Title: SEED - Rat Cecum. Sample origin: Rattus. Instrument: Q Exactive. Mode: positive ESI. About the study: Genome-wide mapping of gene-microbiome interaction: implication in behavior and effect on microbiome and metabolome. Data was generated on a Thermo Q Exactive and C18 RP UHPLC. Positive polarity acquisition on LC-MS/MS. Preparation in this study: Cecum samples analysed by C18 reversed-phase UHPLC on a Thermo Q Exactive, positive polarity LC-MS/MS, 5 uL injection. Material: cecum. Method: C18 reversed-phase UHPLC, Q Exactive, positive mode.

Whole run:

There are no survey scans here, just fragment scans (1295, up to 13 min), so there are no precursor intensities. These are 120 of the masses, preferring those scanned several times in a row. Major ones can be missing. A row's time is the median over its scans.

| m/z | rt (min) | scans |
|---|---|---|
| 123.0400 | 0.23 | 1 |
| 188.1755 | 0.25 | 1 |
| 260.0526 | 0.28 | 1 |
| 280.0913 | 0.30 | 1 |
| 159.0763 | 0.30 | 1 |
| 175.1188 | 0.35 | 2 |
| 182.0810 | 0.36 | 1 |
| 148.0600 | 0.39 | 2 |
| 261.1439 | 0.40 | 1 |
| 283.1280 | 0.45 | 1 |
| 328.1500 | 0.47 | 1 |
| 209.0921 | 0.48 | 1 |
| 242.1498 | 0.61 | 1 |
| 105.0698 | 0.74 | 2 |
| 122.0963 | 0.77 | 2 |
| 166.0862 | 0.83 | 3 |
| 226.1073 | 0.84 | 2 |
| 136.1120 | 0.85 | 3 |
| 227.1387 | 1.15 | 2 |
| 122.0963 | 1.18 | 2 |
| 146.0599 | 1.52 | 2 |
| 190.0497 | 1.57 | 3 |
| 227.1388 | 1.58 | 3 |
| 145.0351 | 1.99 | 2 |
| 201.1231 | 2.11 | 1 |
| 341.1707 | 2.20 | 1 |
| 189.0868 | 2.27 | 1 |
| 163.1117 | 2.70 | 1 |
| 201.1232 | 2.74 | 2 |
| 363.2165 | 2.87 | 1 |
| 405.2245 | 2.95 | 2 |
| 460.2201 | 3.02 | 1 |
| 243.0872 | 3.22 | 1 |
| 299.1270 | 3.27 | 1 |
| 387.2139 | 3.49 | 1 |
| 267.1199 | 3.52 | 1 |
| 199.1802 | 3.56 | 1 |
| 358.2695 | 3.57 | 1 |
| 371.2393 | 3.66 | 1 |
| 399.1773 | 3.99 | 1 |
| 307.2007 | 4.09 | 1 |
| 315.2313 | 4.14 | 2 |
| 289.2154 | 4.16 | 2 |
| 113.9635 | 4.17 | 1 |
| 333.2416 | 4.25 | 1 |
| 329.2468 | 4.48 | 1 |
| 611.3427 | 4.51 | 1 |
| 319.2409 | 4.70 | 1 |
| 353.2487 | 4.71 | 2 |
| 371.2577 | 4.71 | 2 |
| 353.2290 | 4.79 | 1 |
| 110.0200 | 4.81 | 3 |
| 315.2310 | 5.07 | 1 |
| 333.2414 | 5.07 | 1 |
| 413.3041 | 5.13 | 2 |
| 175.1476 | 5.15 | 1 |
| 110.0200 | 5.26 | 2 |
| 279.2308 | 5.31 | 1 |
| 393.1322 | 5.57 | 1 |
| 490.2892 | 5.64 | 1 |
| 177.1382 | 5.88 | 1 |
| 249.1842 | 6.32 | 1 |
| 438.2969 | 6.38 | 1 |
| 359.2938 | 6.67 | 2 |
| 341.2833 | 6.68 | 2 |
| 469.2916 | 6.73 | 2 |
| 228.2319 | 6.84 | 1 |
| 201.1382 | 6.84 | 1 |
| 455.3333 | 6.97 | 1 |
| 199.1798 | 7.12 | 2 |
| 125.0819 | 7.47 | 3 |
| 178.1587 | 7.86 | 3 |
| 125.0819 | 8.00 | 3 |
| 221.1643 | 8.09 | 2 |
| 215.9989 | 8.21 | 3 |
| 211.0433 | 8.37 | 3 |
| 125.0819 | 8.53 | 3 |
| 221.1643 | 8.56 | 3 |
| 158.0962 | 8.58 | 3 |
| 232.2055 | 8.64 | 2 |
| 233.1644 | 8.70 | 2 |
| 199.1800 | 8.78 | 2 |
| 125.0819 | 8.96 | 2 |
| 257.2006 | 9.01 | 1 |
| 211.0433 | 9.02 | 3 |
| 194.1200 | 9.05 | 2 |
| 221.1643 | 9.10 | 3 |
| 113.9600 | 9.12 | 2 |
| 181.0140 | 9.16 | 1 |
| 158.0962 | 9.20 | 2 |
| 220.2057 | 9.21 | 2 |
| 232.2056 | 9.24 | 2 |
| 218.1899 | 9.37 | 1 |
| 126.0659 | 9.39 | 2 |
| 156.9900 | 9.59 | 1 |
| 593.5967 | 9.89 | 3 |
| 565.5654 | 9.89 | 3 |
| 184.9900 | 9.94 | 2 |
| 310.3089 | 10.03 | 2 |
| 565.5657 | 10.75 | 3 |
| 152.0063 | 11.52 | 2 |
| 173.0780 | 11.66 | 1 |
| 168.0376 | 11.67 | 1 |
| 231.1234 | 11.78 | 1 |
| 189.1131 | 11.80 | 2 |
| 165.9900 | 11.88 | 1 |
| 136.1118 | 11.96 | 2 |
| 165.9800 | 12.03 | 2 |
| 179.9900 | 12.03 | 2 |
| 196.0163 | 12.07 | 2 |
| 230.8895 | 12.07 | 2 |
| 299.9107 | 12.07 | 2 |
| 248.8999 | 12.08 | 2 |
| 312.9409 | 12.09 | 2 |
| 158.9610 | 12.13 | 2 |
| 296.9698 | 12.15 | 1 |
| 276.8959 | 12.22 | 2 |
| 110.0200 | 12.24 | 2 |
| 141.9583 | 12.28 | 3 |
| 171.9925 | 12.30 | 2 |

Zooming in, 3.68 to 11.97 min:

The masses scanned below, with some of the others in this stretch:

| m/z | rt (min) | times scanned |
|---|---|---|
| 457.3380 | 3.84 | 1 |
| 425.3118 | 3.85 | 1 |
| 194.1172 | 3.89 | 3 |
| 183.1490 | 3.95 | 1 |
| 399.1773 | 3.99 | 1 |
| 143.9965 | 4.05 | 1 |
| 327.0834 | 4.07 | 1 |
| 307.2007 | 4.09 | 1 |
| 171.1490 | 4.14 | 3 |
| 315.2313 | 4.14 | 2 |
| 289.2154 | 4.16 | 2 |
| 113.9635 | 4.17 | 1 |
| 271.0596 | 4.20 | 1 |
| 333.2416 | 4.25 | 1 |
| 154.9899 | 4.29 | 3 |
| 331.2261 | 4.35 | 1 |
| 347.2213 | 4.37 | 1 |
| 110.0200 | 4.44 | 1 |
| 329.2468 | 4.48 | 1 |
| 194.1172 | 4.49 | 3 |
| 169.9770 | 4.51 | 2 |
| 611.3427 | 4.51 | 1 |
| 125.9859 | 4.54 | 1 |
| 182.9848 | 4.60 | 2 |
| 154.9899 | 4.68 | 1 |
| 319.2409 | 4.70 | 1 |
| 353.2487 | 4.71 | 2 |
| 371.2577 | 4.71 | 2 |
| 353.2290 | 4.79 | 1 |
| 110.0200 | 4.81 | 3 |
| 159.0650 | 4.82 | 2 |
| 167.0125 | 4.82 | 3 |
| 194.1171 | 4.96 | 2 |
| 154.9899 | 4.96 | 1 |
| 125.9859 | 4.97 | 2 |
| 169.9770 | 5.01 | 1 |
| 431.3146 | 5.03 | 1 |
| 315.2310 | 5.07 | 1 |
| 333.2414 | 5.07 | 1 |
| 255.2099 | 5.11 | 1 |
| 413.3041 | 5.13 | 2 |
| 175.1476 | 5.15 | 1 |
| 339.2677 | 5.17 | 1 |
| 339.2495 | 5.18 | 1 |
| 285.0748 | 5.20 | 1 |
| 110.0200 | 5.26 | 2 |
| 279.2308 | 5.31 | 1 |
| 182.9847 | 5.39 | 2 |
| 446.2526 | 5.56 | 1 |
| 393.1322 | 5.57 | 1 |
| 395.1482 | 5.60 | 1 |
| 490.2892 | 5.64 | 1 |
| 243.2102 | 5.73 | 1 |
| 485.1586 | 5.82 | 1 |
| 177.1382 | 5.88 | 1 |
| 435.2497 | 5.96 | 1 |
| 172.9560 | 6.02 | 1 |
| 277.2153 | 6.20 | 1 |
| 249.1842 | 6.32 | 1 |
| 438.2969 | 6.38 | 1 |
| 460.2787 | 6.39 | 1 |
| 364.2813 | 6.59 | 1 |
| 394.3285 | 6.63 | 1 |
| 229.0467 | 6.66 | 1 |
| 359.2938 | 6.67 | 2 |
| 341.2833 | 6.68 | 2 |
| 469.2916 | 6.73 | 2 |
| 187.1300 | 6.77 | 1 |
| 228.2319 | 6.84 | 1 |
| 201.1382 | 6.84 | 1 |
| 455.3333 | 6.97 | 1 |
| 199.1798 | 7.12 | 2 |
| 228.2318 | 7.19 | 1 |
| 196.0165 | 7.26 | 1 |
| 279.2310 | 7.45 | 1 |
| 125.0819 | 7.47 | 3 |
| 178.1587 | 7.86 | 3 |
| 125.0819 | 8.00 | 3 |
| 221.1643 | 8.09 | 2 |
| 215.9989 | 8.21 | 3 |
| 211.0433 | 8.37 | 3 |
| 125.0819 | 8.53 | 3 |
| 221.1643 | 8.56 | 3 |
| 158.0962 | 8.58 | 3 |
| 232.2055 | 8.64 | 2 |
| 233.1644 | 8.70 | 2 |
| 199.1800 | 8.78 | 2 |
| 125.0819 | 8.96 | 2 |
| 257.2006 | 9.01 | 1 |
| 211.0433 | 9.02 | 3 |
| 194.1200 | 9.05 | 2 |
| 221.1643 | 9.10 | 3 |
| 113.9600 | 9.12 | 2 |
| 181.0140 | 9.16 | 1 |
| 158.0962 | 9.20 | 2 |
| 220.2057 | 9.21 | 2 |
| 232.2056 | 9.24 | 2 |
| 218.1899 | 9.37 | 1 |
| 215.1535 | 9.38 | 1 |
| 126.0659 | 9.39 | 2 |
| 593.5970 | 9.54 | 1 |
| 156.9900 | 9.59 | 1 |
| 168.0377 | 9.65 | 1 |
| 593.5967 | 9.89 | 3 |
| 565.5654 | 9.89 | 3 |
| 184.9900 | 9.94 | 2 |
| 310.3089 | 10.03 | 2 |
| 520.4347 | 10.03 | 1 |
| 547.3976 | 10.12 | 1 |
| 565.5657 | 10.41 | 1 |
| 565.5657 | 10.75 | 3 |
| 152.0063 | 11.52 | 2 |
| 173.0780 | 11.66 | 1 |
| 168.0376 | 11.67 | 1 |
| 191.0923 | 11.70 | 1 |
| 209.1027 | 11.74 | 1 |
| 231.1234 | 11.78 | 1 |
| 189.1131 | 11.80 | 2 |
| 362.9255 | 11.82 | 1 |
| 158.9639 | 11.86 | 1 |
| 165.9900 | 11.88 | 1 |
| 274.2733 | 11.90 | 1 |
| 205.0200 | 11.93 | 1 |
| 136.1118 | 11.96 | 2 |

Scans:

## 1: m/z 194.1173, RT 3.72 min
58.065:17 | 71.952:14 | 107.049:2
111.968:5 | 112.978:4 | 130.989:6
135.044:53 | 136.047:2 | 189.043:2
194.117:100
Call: Likely formula C11H16NO2 ([M]+, ion C11H16NO2+). Confidence 0.81.
Candidates for C11H16NO2 [M]+, with the chance of each:
  (4-carboxyphenyl)methyl-trimethylazanium, C[N+](C)(C)Cc1ccc(C(=O)O)cc1, p=0.48
  (3-carboxyphenyl)methyl-trimethylazanium, C[N+](C)(C)Cc1cccc(C(=O)O)c1, p=0.03
  none of these, p=0.49
Annotated peaks:
  m/z 194.117 C11H16NO2+ (precursor)
  m/z 135.044 C8H7O2+ loss of C3H9N
  m/z 107.049 C7H7O+ loss of C4H9NO
  m/z 58.065 C3H8N+

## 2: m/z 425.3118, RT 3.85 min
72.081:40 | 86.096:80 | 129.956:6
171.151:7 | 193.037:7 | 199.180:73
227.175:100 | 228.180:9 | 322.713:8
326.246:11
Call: Ion formula probably C22H41N4O4+. Confidence 0.59.
Annotated peaks:
  m/z 227.175 C12H23N2O2+
  m/z 199.180 C11H23N2O+
  m/z 86.096 C5H12N+
  m/z 72.081 C4H10N+

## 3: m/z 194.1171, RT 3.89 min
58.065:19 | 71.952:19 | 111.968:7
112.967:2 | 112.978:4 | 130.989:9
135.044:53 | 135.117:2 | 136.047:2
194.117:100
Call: Likely formula C11H16NO2 ([M]+, ion C11H16NO2+). Confidence 0.81.
Candidates for C11H16NO2 [M]+, with the chance of each:
  (4-carboxyphenyl)methyl-trimethylazanium, C[N+](C)(C)Cc1ccc(C(=O)O)cc1, p=0.48
  (3-carboxyphenyl)methyl-trimethylazanium, C[N+](C)(C)Cc1cccc(C(=O)O)c1, p=0.03
  none of these, p=0.49
Annotated peaks:
  m/z 194.117 C11H16NO2+ (precursor)
  m/z 135.044 C8H7O2+ loss of C3H9N
  m/z 58.065 C3H8N+

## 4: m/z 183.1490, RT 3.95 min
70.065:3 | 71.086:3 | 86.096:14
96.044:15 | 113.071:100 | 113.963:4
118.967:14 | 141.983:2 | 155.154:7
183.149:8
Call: Likely formula C10H18N2O ([M+H]+, ion C10H19N2O+). Confidence 0.84.
Annotated peaks:
  m/z 183.149 C10H19N2O+ (precursor)
  m/z 155.154 C9H19N2+ loss of CO
  m/z 113.071 C5H9N2O+ loss of C5H10
  m/z 96.044 C5H6NO+ loss of C5H13N
  m/z 86.096 C5H12N+ loss of C5H7NO

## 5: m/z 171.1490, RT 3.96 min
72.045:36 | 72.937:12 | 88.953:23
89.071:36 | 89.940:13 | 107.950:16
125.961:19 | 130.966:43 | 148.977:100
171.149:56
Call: Ion formula probably C9H19N2O+. Some main peaks are unassigned, so the spectrum may be mixed.

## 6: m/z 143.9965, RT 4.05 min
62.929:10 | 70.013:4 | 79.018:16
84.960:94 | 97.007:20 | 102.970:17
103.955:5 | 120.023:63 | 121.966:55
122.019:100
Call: Reads as inorganic or metal-containing ion. This scan alone may not settle the call. Confidence 0.78.

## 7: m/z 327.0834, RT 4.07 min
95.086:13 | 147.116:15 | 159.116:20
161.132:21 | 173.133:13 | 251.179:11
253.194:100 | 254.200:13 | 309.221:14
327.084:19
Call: Small ions: 159.116 C12H15+, 95.086 C7H11+.

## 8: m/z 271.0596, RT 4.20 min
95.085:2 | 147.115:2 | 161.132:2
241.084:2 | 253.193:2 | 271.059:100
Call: Ion formula probably C15H11O5+. This scan alone may not settle the call.

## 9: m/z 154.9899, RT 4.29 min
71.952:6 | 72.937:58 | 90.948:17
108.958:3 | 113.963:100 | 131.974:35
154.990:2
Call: Reads as inorganic or metal-containing ion. Confidence 0.80.

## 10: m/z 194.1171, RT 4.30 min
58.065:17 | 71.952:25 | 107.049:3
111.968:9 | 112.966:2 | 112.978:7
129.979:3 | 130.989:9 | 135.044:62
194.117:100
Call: Likely formula C11H16NO2 ([M]+, ion C11H16NO2+). Confidence 0.81.
Candidates for C11H16NO2 [M]+, with the chance of each:
  (4-carboxyphenyl)methyl-trimethylazanium, C[N+](C)(C)Cc1ccc(C(=O)O)cc1, p=0.48
  (3-carboxyphenyl)methyl-trimethylazanium, C[N+](C)(C)Cc1cccc(C(=O)O)c1, p=0.03
  none of these, p=0.49
Annotated peaks:
  m/z 194.117 C11H16NO2+ (precursor)
  m/z 135.044 C8H7O2+ loss of C3H9N
  m/z 107.049 C7H7O+ loss of C4H9NO
  m/z 58.065 C3H8N+

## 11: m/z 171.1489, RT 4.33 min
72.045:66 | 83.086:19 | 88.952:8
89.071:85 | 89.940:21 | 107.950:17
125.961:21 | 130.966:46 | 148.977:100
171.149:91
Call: Ion formula probably C9H19N2O+.

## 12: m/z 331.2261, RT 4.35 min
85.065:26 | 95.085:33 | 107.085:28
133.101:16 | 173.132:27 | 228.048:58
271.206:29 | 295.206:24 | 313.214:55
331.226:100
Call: Ion formula C21H31O3+; adduct and structure open. Confidence 1.00.
Candidates for C21H30O3 [M+H]+, with the chance of each:
  4beta,5beta-Epoxypregnane-3,20-dione, CC(=O)C1CCC2C3CCC45OC4C(=O)CCC5(C)C3CCC12C, p=0.10
  CC(=O)C1CCC2C3CC(=O)C4CC(=O)CCC4(C)C3CCC12C, p=0.07
  CC(=O)C=CC1(C)C(=O)CCC2C1CCC1(C)C(C(C)=O)CCC21, p=0.03
  none of these, p=0.80
Annotated peaks:
  m/z 331.226 C21H31O3+ (precursor)
  m/z 295.206 C21H27O+ loss of 2 H2O
  m/z 271.206 C19H27O+ loss of C2H4O2
  m/z 173.132 C13H17+
  m/z 133.101 C10H13+
  m/z 107.085 C8H11+
  m/z 95.085 C7H11+
  m/z 85.065 C5H9O+

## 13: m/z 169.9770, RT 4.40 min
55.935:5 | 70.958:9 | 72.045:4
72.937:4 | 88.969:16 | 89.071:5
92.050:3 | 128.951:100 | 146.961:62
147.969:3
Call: Reads as inorganic or metal-containing ion. Confidence 0.80.

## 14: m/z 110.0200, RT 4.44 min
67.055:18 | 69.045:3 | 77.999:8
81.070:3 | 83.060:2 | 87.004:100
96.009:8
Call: Reads as inorganic or metal-containing ion. This scan alone may not settle the call. Confidence 0.90.

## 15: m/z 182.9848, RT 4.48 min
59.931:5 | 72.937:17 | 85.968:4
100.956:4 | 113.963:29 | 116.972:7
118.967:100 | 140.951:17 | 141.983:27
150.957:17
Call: Reads as inorganic or metal-containing ion. Confidence 0.80.

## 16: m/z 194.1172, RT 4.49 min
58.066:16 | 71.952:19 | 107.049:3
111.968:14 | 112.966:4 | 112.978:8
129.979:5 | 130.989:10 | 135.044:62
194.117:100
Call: Likely formula C11H16NO2 ([M]+, ion C11H16NO2+). Confidence 0.81.
Candidates for C11H16NO2 [M]+, with the chance of each:
  (4-carboxyphenyl)methyl-trimethylazanium, C[N+](C)(C)Cc1ccc(C(=O)O)cc1, p=0.48
  (3-carboxyphenyl)methyl-trimethylazanium, C[N+](C)(C)Cc1cccc(C(=O)O)c1, p=0.03
  none of these, p=0.49
Annotated peaks:
  m/z 194.117 C11H16NO2+ (precursor)
  m/z 135.044 C8H7O2+ loss of C3H9N
  m/z 107.049 C7H7O+ loss of C4H9NO
  m/z 58.066 C3H8N+

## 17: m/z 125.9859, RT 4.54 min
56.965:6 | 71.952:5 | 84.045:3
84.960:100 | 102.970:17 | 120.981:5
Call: Reads as calcium adduct ion (CaC3H4NO2+). Confidence 0.65.

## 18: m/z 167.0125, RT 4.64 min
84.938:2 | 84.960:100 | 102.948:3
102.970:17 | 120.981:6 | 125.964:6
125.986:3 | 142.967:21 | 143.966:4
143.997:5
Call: Reads as inorganic or metal-containing ion. Confidence 0.80.

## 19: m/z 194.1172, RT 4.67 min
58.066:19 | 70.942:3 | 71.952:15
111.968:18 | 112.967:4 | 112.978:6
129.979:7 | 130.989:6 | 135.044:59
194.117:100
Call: Likely formula C11H16NO2 ([M]+, ion C11H16NO2+). Confidence 0.80.
Candidates for C11H16NO2 [M]+, with the chance of each:
  (4-carboxyphenyl)methyl-trimethylazanium, C[N+](C)(C)Cc1ccc(C(=O)O)cc1, p=0.48
  (3-carboxyphenyl)methyl-trimethylazanium, C[N+](C)(C)Cc1cccc(C(=O)O)c1, p=0.03
  none of these, p=0.49
Annotated peaks:
  m/z 194.117 C11H16NO2+ (precursor)
  m/z 135.044 C8H7O2+ loss of C3H9N
  m/z 58.066 C3H8N+

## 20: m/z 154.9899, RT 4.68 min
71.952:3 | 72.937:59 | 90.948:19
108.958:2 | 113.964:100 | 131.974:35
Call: Reads as inorganic or metal-containing ion. Confidence 0.80.

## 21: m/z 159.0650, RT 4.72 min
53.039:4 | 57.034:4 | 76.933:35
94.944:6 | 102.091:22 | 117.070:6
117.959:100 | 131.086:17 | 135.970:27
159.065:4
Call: Reads as inorganic or metal-containing ion. This scan alone may not settle the call. Confidence 0.78.

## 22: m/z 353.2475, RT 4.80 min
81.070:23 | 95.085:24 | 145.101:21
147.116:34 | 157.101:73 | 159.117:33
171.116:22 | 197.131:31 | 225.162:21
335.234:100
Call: Ion formula C24H33O2+; adduct and structure open. Confidence 0.99. Likely class: Steroids and steroid derivatives.
Annotated peaks:
  m/z 225.162 C17H21+
  m/z 197.131 C15H17+
  m/z 171.116 C13H15+
  m/z 159.117 C12H15+
  m/z 157.101 C12H13+
  m/z 147.116 C11H15+
  m/z 145.101 C11H13+
  m/z 95.085 C7H11+
  m/z 81.070 C6H9+

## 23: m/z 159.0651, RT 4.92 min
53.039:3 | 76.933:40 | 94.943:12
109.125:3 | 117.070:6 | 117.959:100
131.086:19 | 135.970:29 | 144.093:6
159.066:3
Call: Reads as inorganic or metal-containing ion. Confidence 0.80.

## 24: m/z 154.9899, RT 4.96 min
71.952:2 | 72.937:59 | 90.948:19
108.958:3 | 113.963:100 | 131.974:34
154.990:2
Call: Reads as inorganic or metal-containing ion. Confidence 0.80.

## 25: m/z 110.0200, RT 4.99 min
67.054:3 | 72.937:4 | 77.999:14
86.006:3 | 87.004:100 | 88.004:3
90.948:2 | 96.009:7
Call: Reads as inorganic or metal-containing ion. This scan alone may not settle the call. Confidence 0.90.

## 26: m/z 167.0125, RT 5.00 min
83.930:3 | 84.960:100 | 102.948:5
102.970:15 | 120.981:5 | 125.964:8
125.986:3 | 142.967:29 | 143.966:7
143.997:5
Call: Reads as inorganic or metal-containing ion. Confidence 0.80.

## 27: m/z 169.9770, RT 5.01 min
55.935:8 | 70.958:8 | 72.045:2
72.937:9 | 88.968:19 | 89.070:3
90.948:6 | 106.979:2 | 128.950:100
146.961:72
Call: Reads as inorganic or metal-containing ion. Confidence 0.80.

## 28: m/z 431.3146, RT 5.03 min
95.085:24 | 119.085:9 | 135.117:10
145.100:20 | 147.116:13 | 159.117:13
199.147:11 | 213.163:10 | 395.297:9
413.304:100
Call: Likely CC(CCCC(CO)C(=O)O)C1CCC2C3C(O)CC4CC(O)CCC4(C)C3CC(O)C12C or a close isomer (C27H46O6, [M+H-2H2O]+). Confidence 0.87. Likely class: Steroids and steroid derivatives.
Candidates for C27H46O6 [M+H-2H2O]+, with the chance of each:
  CC(CCCC(CO)C(=O)O)C1CCC2C3C(O)CC4CC(O)CCC4(C)C3CC(O)C12C, p=0.31
  CC(CCC(O)C(C)C(=O)O)C1CCC2C3C(O)CC4CC(O)CCC4(C)C3CC(O)C12C, p=0.07
  CC(CC(O)CC(C)C1CCC2C3C(O)CC4CC(O)CCC4(C)C3CC(O)C12C)C(=O)O, p=0.04
  none of these, p=0.58
Annotated peaks:
  m/z 413.304 C27H41O3+ loss of H2O
  m/z 213.163 C16H21+
  m/z 159.117 C12H15+
  m/z 147.116 C11H15+
  m/z 145.100 C11H13+
  m/z 135.117 C10H15+
  m/z 119.085 C9H11+
  m/z 95.085 C7H11+

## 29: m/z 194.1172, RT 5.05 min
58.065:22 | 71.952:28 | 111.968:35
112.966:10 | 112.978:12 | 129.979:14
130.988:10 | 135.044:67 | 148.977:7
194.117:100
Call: Likely formula C11H16NO2 ([M]+, ion C11H16NO2+).

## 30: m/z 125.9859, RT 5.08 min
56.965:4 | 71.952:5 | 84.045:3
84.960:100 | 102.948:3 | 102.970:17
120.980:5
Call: Reads as calcium adduct ion (CaC3H4NO2+). Confidence 0.65.

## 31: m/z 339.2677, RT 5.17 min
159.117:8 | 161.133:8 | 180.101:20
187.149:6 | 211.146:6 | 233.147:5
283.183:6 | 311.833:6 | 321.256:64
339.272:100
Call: Small ions: 161.133 C12H17+, 159.117 C12H15+.

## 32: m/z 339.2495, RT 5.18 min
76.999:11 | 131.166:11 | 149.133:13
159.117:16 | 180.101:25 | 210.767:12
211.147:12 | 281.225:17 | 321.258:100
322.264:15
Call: Ion formula C18H36NaO4+; adduct and structure open. This scan alone may not settle the call.

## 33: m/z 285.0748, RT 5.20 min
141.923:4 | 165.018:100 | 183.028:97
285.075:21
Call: Likely formula C16H12O5 ([M+H]+, ion C16H13O5+). Confidence 0.72.
Annotated peaks:
  m/z 285.075 C16H13O5+ (precursor)
  m/z 183.028 C8H7O5+
  m/z 165.018 C8H5O4+

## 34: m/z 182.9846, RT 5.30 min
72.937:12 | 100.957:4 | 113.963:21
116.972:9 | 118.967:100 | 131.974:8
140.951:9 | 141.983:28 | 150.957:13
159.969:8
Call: Reads as inorganic or metal-containing ion. Confidence 0.80.

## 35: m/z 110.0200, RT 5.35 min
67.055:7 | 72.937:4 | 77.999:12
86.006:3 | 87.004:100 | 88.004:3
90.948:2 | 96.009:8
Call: Reads as inorganic or metal-containing ion. This scan alone may not settle the call. Confidence 0.90.

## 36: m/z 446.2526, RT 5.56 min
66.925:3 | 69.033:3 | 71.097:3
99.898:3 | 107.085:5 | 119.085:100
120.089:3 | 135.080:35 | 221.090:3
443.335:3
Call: Likely formula C25H32O6 ([M+NH4]+, ion C25H36NO6+). Confidence 0.87.
Candidates for C25H32O6 [M+NH4]+, with the chance of each:
  Cc1ccc(C2OC(C(O)CO)C3OC(c4ccc(C)c(C)c4)OC(C)C3O2)cc1C, p=0.13
  Cc1ccc(C2OC3COC(c4ccc(C(C)C)cc4)OC3C(C(O)CO)O2)cc1C, p=0.09
  Cc1ccc(C2OCC3OC(c4ccc(C(C)C)cc4)OC(C(O)CO)C3O2)cc1C, p=0.05
  none of these, p=0.73
Annotated peaks:
  m/z 135.080 C9H11O+
  m/z 119.085 C9H11+
  m/z 107.085 C8H11+

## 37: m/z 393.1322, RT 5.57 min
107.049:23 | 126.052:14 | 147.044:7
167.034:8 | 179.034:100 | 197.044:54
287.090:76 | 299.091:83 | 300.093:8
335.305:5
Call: Likely formula C23H20O6 ([M+H]+, ion C23H21O6+). Confidence 0.99. Likely class: Diarylheptanoids.
Candidates for C23H20O6 [M+H]+, with the chance of each:
  COc1cc(O)c(Cc2ccccc2O)c(O)c1C(=O)C=Cc1ccc(O)cc1, p=0.17
  methylphelligrin A, COc1cc2c(c(O)c1Cc1ccccc1O)C(=O)CC(c1ccc(O)cc1)O2, p=0.14
  Methylphelligrin B, COc1cc(O)c2c(c1Cc1ccccc1O)OC(c1ccc(O)cc1)CC2=O, p=0.11
  COc1cc(O)c(Cc2ccccc2O)c2c1C(=O)CC(c1ccc(O)cc1)O2 (in silico), p=0.10
  none of these, p=0.48
Annotated peaks:
  m/z 299.091 C17H15O5+ loss of C6H6O
  m/z 287.090 C16H15O5+
  m/z 197.044 C9H9O5+
  m/z 179.034 C9H7O4+
  m/z 167.034 C8H7O4+
  m/z 147.044 C9H7O2+
  m/z 107.049 C7H7O+

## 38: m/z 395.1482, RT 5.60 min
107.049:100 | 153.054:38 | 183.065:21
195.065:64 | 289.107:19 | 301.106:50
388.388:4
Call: [M+H]+ of C23H22O6; best candidate, uncertain: COc1cc(O)c(Cc2ccccc2O)c(O)c1C(=O)CCc1ccc(O)cc1. Confidence 0.58. Likely class: Diarylheptanoids.
Candidates for C23H22O6 [M+H]+, with the chance of each:
  COc1cc(O)c(Cc2ccccc2O)c(O)c1C(=O)CCc1ccc(O)cc1, p=0.58
  none of these, p=0.42
Annotated peaks:
  m/z 301.106 C17H17O5+ loss of C6H6O
  m/z 289.107 C16H17O5+
  m/z 195.065 C10H11O4+
  m/z 183.065 C9H11O4+
  m/z 153.054 C8H9O3+
  m/z 107.049 C7H7O+

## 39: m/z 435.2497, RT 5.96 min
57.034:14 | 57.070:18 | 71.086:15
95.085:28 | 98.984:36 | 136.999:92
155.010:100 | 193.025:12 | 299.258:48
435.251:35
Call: A weak lead: LPG 15:0, C21H43O9P, [M+H-2H2O]+. Confidence 0.62.
Annotated peaks:
  m/z 435.251 C21H40O7P+ (precursor)
  m/z 299.258 C18H35O3+
  m/z 155.010 C3H8O5P+
  m/z 136.999 C3H6O4P+
  m/z 98.984 H4O4P+
  m/z 95.085 C7H11+
  m/z 71.086 C5H11+
  m/z 57.070 C4H9+
  m/z 57.034 C3H5O+

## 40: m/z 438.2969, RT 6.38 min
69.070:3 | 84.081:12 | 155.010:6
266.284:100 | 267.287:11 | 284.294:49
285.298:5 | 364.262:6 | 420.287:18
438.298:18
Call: [M+H]+ of LPE O-16:1, C21H44NO6P; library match, given at the level the spectrum supports. Class: ether lysophosphatidylethanolamine.
Annotated peaks:
  m/z 438.298 C21H45NO6P+ (precursor)
  m/z 420.287 C21H43NO5P+ loss of H2O
  m/z 284.294 C18H38NO+
  m/z 266.284 C18H36N+
  m/z 155.010 C3H8O5P+
  m/z 84.081 C5H10N+

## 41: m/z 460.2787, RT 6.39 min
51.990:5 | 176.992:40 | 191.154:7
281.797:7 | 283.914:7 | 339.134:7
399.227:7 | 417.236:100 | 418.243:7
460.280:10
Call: Appears at about the same time as scan 40, and the two masses fit one molecule, C21H44NO6P, as [M+H]+ there and [M+Na]+ here. A weak lead: LPE O-16:1, C21H44NO6P, [M+Na]+. Confidence 0.52.
Annotated peaks:
  m/z 460.280 C21H44NNaO6P+ (precursor)
  m/z 417.236 C19H39NaO6P+ loss of C2H5N
  m/z 399.227 C19H37NaO5P+ loss of C2H7NO
  m/z 176.992 C3H7NaO5P+

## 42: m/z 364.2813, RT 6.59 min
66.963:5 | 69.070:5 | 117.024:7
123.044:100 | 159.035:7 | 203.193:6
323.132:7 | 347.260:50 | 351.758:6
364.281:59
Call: Ion formula probably C20H39NNaO3+. This ion alone may not settle the call. Confidence 0.88.
Annotated peaks:
  m/z 364.281 C20H39NNaO3+ (precursor)
  m/z 123.044 C7H7O2+
  m/z 69.070 C5H9+

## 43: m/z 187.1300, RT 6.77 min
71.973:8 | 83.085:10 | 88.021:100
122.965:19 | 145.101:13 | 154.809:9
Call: Unknown.

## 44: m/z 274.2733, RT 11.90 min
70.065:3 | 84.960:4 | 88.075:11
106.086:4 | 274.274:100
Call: Ion formula C16H36NO2+; adduct and structure open. Confidence 1.00.
Annotated peaks:
  m/z 274.274 C16H36NO2+ (precursor)
  m/z 106.086 C4H12NO2+
  m/z 88.075 C4H10NO+
  m/z 70.065 C4H8N+

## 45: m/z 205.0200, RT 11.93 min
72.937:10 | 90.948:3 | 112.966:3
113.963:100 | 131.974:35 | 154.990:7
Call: Reads as inorganic or metal-containing ion. Confidence 0.80.

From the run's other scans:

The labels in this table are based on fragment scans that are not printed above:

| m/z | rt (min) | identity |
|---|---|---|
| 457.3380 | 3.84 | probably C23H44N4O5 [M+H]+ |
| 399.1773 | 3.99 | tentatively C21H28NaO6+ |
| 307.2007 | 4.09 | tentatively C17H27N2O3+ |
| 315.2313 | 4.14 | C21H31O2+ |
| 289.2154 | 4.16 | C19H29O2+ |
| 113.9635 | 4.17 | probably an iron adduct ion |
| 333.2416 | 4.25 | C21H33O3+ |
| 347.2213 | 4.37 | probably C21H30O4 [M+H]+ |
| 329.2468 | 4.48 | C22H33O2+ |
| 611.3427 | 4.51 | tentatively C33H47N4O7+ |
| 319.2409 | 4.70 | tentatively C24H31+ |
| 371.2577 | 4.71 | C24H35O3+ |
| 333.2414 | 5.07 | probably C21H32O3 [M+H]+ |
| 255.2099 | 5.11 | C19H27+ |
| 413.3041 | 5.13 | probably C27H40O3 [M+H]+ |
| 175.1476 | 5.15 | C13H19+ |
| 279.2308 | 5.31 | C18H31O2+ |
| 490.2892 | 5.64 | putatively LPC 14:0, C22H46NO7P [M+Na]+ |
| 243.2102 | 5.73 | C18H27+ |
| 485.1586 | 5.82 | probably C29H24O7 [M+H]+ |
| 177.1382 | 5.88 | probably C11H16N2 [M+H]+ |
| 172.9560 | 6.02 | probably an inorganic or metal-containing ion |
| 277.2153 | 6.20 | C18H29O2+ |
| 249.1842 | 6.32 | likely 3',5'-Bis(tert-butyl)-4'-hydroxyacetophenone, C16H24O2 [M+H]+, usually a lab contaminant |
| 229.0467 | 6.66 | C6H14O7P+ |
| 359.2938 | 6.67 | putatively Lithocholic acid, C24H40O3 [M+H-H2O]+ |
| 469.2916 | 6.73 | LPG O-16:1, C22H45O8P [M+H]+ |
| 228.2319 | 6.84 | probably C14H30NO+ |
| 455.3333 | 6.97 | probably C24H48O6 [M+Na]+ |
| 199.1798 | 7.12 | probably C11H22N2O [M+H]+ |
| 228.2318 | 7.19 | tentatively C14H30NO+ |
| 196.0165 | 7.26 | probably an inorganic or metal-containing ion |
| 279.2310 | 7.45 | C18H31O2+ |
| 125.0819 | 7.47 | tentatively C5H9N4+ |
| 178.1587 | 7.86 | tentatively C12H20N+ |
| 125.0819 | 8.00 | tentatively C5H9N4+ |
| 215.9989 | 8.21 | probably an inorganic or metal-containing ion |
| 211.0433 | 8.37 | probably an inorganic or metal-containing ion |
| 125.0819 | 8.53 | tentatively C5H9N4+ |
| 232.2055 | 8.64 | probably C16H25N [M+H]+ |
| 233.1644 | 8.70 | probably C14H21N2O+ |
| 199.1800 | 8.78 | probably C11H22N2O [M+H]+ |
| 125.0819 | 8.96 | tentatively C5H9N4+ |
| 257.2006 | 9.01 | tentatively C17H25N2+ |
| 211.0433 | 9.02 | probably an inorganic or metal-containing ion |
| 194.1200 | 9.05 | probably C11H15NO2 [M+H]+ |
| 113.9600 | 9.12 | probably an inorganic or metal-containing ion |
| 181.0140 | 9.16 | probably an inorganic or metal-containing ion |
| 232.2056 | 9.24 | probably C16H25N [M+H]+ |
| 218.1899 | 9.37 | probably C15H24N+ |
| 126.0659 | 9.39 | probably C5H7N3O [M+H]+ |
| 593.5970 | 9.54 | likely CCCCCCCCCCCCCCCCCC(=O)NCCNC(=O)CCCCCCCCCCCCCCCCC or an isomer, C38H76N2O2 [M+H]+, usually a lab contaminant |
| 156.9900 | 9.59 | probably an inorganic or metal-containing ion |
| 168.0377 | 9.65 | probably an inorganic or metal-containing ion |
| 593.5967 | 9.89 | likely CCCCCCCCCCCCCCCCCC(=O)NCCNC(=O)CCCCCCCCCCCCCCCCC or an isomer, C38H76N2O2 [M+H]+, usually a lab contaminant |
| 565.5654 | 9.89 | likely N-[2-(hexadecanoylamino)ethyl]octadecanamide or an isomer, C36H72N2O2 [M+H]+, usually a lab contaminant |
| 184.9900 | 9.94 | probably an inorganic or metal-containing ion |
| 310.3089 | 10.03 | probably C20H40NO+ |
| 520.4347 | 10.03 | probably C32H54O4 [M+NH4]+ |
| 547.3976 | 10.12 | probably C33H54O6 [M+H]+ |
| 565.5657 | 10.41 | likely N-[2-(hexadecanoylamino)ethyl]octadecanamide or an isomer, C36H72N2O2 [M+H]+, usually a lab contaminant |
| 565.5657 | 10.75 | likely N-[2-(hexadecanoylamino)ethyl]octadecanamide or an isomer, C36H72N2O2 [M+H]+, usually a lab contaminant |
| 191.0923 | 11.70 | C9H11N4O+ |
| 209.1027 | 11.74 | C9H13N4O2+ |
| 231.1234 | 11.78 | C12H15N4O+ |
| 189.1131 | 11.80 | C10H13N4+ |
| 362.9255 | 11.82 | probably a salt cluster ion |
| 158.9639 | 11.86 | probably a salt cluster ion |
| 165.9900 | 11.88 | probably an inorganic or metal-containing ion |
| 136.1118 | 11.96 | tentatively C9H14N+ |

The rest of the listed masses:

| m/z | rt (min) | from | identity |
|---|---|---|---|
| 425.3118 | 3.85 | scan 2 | tentatively C22H41N4O4+ |
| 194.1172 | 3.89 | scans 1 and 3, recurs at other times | probably C11H16NO2 [M]+ (perhaps background, or a peak's tail) |
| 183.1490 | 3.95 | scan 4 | probably C10H18N2O [M+H]+ |
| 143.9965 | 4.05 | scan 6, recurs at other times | probably an inorganic or metal-containing ion (perhaps background, or a peak's tail) |
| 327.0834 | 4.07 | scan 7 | unassigned |
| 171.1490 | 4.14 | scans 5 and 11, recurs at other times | tentatively C9H19N2O+ (the spectrum may be mixed) (perhaps background, or a peak's tail) |
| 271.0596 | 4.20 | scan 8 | tentatively C15H11O5+ |
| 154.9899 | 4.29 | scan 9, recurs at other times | probably an inorganic or metal-containing ion (perhaps background, or a peak's tail) |
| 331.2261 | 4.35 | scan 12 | C21H31O3+ |
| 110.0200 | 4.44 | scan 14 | probably an inorganic or metal-containing ion |
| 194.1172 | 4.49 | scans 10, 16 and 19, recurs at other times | probably C11H16NO2 [M]+ (perhaps background, or a peak's tail) |
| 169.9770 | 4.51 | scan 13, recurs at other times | probably an inorganic or metal-containing ion (perhaps background, or a peak's tail) |
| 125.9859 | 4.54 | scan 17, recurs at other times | probably a calcium adduct ion (perhaps background, or a peak's tail) |
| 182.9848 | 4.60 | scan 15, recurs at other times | probably an inorganic or metal-containing ion (perhaps background, or a peak's tail) |
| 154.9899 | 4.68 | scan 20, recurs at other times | probably an inorganic or metal-containing ion (perhaps background, or a peak's tail) |
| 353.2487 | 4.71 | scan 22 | C24H33O2+ |
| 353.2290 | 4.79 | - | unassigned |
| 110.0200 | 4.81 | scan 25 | probably an inorganic or metal-containing ion |
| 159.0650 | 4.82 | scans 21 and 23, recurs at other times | probably an inorganic or metal-containing ion (perhaps background, or a peak's tail) |
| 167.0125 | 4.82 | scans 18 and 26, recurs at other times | probably an inorganic or metal-containing ion (perhaps background, or a peak's tail) |
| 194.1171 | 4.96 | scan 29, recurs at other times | probably C11H16NO2 [M]+ (perhaps background, or a peak's tail) |
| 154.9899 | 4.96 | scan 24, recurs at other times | probably an inorganic or metal-containing ion (perhaps background, or a peak's tail) |
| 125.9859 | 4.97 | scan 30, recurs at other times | probably a calcium adduct ion (perhaps background, or a peak's tail) |
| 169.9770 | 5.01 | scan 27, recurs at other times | probably an inorganic or metal-containing ion (perhaps background, or a peak's tail) |
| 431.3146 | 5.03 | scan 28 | likely CC(CCCC(CO)C(=O)O)C1CCC2C3C(O)CC4CC(O)CCC4(C)C3CC(O)C12C or an isomer, C27H46O6 [M+H-2H2O]+ |
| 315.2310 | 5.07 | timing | probably [M+H-H2O]+ of the molecule that gives 333.2414 (C21H32O3) |
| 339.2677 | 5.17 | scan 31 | unassigned |
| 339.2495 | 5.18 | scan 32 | probably C18H36NaO4+ |
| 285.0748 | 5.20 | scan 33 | probably C16H12O5 [M+H]+ |
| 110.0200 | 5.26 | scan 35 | probably an inorganic or metal-containing ion |
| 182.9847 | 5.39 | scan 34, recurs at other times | probably an inorganic or metal-containing ion (perhaps background, or a peak's tail) |
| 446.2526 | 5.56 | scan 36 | probably C25H32O6 [M+NH4]+ |
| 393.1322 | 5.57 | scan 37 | probably C23H20O6 [M+H]+ |
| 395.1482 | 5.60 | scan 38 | tentatively COc1cc(O)c(Cc2ccccc2O)c(O)c1C(=O)CCc1ccc(O)cc1, C23H22O6 [M+H]+ |
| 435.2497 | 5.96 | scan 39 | tentatively LPG 15:0, C21H43O9P [M+H-2H2O]+ |
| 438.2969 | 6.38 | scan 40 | putatively LPE O-16:1, C21H44NO6P [M+H]+ |
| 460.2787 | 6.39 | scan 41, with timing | probably [M+Na]+ of the molecule that gives 438.2969 (putatively LPE O-16:1) |
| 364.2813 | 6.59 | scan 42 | tentatively C20H39NNaO3+ |
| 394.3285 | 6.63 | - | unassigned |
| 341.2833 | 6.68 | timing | probably [M+H-2H2O]+ of the molecule that gives 359.2938 (putatively Lithocholic acid) |
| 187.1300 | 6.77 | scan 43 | unassigned |
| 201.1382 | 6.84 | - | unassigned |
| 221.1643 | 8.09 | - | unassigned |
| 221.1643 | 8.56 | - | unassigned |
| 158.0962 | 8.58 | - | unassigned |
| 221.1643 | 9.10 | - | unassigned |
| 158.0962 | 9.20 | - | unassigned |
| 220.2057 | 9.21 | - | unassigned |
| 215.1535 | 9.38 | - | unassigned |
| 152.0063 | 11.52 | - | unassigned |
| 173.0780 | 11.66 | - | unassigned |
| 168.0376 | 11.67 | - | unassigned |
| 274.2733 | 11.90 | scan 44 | C16H36NO2+ |
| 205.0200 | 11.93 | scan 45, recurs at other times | probably an inorganic or metal-containing ion (perhaps background, or a peak's tail) |

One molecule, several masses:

- At 5.07 min, 2 masses probably come from one molecule, C21H32O3: 333.2414 [M+H]+ and 315.2310 [M+H-H2O]+.
- At 6.38 min, 2 masses probably come from one molecule, putatively LPE O-16:1 (C21H44NO6P): 438.2969 [M+H]+ and 460.2787 [M+Na]+.
- At 6.67 min, 2 masses probably come from one molecule, putatively Lithocholic acid (C24H40O3): 359.2938 [M+H-H2O]+ and 341.2833 [M+H-2H2O]+.